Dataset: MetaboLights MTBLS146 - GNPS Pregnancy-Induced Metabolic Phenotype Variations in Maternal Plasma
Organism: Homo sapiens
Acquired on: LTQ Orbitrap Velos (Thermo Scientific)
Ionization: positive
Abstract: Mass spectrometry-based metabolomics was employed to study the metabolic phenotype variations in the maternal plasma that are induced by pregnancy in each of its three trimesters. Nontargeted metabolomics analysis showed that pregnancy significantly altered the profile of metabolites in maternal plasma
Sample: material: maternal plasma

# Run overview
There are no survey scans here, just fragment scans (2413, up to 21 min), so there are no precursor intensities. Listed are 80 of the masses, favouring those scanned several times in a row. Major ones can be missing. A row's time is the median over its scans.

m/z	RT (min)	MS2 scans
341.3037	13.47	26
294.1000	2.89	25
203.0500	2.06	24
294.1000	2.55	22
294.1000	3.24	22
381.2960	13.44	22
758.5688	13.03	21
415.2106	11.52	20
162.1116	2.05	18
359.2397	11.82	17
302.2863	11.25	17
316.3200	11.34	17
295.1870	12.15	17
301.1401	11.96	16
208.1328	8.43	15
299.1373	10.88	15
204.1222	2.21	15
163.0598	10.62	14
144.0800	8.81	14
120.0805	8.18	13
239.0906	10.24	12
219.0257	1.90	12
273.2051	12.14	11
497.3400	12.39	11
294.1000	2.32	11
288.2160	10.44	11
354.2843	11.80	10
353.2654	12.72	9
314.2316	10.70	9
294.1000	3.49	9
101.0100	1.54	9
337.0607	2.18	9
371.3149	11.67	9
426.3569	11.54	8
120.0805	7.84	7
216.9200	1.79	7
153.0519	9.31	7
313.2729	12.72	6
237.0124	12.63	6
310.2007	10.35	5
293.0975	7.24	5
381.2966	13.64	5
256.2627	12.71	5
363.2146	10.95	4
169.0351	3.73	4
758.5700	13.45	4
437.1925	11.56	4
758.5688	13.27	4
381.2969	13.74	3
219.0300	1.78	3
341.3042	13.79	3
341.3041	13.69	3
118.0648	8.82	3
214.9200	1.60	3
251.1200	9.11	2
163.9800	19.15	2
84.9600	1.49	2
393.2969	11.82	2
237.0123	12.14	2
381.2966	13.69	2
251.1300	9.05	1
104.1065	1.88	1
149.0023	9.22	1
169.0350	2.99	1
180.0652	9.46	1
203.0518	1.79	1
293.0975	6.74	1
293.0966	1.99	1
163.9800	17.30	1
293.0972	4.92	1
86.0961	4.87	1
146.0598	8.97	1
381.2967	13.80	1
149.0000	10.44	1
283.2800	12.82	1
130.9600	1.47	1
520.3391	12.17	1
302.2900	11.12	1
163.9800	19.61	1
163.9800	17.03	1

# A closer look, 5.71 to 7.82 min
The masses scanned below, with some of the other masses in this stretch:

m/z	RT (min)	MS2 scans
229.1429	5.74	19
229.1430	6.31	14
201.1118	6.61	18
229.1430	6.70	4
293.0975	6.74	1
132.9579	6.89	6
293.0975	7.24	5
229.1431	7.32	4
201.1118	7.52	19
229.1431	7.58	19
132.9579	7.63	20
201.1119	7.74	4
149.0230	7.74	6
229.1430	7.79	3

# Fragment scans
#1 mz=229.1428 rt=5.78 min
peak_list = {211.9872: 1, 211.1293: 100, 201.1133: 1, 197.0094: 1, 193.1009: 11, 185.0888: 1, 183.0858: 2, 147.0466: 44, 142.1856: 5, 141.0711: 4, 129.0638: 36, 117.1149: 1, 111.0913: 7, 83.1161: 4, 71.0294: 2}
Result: Ion formula probably C12H21O4+. A better scan would help confirm this.

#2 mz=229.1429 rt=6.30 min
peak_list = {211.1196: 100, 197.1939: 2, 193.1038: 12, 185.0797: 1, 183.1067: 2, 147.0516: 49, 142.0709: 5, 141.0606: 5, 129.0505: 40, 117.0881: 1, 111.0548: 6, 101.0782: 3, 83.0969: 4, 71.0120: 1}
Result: Ion formula probably C12H21O4+. A better scan would help confirm this. Much of the strong signal is not assigned to this ion.

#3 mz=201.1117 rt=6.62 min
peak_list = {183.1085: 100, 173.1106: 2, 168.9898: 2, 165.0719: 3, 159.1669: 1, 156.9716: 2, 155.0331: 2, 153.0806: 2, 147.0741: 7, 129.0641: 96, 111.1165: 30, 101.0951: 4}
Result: Ion formula probably C10H17O4+. A better scan would help confirm this. Much of the strong signal is not assigned to this ion.

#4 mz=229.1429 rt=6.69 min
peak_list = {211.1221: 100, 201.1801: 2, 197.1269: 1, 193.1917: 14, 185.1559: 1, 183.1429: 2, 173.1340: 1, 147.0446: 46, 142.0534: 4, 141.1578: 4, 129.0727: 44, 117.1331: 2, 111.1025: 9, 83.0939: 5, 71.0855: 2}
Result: Ion formula C12H21O4+; adduct and structure open. A better scan would help confirm this. Much of the strong signal is not assigned to this ion.

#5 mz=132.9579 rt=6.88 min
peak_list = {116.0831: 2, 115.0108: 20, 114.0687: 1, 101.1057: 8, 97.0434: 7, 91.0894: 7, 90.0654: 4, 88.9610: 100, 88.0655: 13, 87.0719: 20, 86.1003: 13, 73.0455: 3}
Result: Likely inorganic or metal-containing ion. A better scan would help confirm this. (p = 0.71)

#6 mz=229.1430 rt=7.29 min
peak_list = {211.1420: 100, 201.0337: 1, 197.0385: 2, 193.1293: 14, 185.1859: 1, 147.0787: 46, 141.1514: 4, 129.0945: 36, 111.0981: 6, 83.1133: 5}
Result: Ion formula probably C12H21O4+. Much of the strong signal is not assigned to this ion.

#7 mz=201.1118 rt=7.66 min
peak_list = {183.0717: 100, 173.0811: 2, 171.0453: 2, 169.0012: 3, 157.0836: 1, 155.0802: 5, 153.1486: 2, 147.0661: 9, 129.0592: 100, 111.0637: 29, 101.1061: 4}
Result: Ion formula probably C10H17O4+. A better scan would help confirm this. Much of the strong signal is not assigned to this ion.

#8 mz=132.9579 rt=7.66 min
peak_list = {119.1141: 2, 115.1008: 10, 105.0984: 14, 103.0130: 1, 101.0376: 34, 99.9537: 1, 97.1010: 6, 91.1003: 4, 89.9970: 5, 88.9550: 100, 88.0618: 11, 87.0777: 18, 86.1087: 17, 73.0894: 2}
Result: Likely inorganic or metal-containing ion. A better scan would help confirm this. (p = 0.75)

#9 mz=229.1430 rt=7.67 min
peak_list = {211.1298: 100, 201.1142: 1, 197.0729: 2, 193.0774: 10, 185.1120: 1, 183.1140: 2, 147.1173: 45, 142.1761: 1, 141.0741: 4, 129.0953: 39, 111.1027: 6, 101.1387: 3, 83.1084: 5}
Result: Ion formula C12H21O4+; adduct and structure open. A better scan would help confirm this.

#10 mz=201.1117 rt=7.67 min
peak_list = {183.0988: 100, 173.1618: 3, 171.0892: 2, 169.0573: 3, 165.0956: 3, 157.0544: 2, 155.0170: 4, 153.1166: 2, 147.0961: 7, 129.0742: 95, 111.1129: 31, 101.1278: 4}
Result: Ion formula probably C10H17O4+. A better scan would help confirm this. Much of the strong signal is not assigned to this ion.

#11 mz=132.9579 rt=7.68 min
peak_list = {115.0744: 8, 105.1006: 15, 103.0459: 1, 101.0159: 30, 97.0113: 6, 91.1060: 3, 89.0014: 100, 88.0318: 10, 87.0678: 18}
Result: Likely inorganic or metal-containing ion. A better scan would help confirm this. (p = 0.65)

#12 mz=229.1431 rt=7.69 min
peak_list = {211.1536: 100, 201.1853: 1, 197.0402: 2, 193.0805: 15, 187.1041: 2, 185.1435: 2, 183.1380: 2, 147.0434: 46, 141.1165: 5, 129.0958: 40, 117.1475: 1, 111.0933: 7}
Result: Ion formula probably C12H21O4+. A better scan would help confirm this. Much of the strong signal is not assigned to this ion.

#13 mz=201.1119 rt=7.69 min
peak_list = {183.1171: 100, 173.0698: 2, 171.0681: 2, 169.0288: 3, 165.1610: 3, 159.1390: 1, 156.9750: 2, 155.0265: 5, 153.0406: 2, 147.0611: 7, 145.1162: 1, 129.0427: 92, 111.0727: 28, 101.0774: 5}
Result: Ion formula probably C10H17O4+. A better scan would help confirm this. Much of the strong signal is not assigned to this ion.

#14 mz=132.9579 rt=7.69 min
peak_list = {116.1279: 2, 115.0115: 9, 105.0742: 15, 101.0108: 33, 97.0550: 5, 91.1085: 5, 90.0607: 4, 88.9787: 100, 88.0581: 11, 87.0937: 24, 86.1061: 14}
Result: Likely inorganic or metal-containing ion. A better scan would help confirm this. (p = 0.65)

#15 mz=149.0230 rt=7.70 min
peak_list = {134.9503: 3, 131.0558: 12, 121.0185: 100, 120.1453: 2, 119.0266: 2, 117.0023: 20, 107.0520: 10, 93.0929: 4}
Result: Ion formula probably C8H5O3+. A better scan would help confirm this. Much of the strong signal is not assigned to this ion.

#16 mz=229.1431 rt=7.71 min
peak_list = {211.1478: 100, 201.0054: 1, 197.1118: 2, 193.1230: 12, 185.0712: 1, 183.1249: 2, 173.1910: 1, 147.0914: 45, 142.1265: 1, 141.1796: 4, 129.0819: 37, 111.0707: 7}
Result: Ion formula probably C12H21O4+. A better scan would help confirm this. Much of the strong signal is not assigned to this ion.

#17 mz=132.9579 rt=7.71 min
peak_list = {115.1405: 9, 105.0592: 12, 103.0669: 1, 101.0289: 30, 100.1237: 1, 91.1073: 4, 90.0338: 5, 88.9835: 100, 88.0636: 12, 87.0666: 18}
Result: Likely inorganic or metal-containing ion. A better scan would help confirm this. (p = 0.62)

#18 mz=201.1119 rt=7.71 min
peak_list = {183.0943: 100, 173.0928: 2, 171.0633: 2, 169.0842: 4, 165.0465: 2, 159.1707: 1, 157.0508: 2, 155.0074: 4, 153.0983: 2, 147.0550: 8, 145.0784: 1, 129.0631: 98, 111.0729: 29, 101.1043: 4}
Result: Ion formula probably C10H17O4+. A better scan would help confirm this. Much of the strong signal is not assigned to this ion.

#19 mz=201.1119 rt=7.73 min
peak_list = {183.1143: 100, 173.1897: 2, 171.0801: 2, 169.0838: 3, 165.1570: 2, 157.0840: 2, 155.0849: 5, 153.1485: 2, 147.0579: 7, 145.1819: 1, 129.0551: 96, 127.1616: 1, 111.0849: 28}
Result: Ion formula probably C10H17O4+. A better scan would help confirm this. Much of the strong signal is not assigned to this ion.

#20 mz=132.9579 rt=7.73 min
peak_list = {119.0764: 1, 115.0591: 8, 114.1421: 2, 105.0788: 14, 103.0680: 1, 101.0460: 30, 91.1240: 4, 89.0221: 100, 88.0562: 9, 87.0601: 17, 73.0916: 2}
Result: Likely inorganic or metal-containing ion. A better scan would help confirm this. (p = 0.61)

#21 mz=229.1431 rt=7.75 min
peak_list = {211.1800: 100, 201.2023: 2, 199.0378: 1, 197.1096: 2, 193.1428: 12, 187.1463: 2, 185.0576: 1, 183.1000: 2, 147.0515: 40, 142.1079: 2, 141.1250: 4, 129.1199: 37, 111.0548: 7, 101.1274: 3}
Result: Ion formula probably C12H21O4+. A better scan would help confirm this. Much of the strong signal is not assigned to this ion.

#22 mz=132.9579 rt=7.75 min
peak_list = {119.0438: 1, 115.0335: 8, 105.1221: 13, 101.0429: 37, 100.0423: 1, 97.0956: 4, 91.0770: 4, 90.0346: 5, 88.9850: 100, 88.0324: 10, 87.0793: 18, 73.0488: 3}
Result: Likely inorganic or metal-containing ion. A better scan would help confirm this. (p = 0.64)

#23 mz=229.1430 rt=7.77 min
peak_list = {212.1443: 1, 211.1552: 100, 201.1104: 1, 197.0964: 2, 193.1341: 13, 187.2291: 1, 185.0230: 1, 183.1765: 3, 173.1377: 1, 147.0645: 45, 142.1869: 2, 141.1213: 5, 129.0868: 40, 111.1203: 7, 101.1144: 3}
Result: Ion formula C12H21O4+; adduct and structure open. A better scan would help confirm this. Much of the strong signal is not assigned to this ion.

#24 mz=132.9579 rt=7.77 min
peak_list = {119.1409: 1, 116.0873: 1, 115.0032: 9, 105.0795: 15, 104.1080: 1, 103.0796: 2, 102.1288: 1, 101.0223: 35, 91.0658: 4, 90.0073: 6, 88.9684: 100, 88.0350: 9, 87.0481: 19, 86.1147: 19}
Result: Likely inorganic or metal-containing ion. A better scan would help confirm this. (p = 0.69)

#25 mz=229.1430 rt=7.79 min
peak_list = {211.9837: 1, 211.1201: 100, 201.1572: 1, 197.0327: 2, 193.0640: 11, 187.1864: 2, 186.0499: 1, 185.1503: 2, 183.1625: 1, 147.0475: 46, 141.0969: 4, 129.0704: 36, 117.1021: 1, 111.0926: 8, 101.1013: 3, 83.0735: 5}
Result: Ion formula probably C12H21O4+. A better scan would help confirm this. Much of the strong signal is not assigned to this ion.

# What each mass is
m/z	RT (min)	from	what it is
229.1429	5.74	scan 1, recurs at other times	tentatively C12H21O4+ (perhaps background, or a peak's tail)
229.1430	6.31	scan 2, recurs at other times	tentatively C12H21O4+ (the spectrum may be mixed) (perhaps background, or a peak's tail)
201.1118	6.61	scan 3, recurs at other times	tentatively C10H17O4+ (the spectrum may be mixed) (perhaps background, or a peak's tail)
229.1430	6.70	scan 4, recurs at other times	probably C12H21O4+ (the spectrum may be mixed) (perhaps background, or a peak's tail)
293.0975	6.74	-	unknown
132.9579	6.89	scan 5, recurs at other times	probably an inorganic or metal-containing ion (perhaps background, or a peak's tail)
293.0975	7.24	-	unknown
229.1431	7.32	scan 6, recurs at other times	tentatively C12H21O4+ (the spectrum may be mixed) (perhaps background, or a peak's tail)
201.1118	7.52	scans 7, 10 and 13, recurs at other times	tentatively C10H17O4+ (the spectrum may be mixed) (perhaps background, or a peak's tail)
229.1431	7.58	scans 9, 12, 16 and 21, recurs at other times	probably C12H21O4+ (perhaps background, or a peak's tail)
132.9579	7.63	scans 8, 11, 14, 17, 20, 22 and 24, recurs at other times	probably an inorganic or metal-containing ion (perhaps background, or a peak's tail)
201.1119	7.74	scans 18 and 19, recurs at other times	tentatively C10H17O4+ (the spectrum may be mixed) (perhaps background, or a peak's tail)
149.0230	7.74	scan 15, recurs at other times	tentatively C8H5O3+ (the spectrum may be mixed) (perhaps background, or a peak's tail)
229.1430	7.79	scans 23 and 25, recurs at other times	probably C12H21O4+ (the spectrum may be mixed) (perhaps background, or a peak's tail)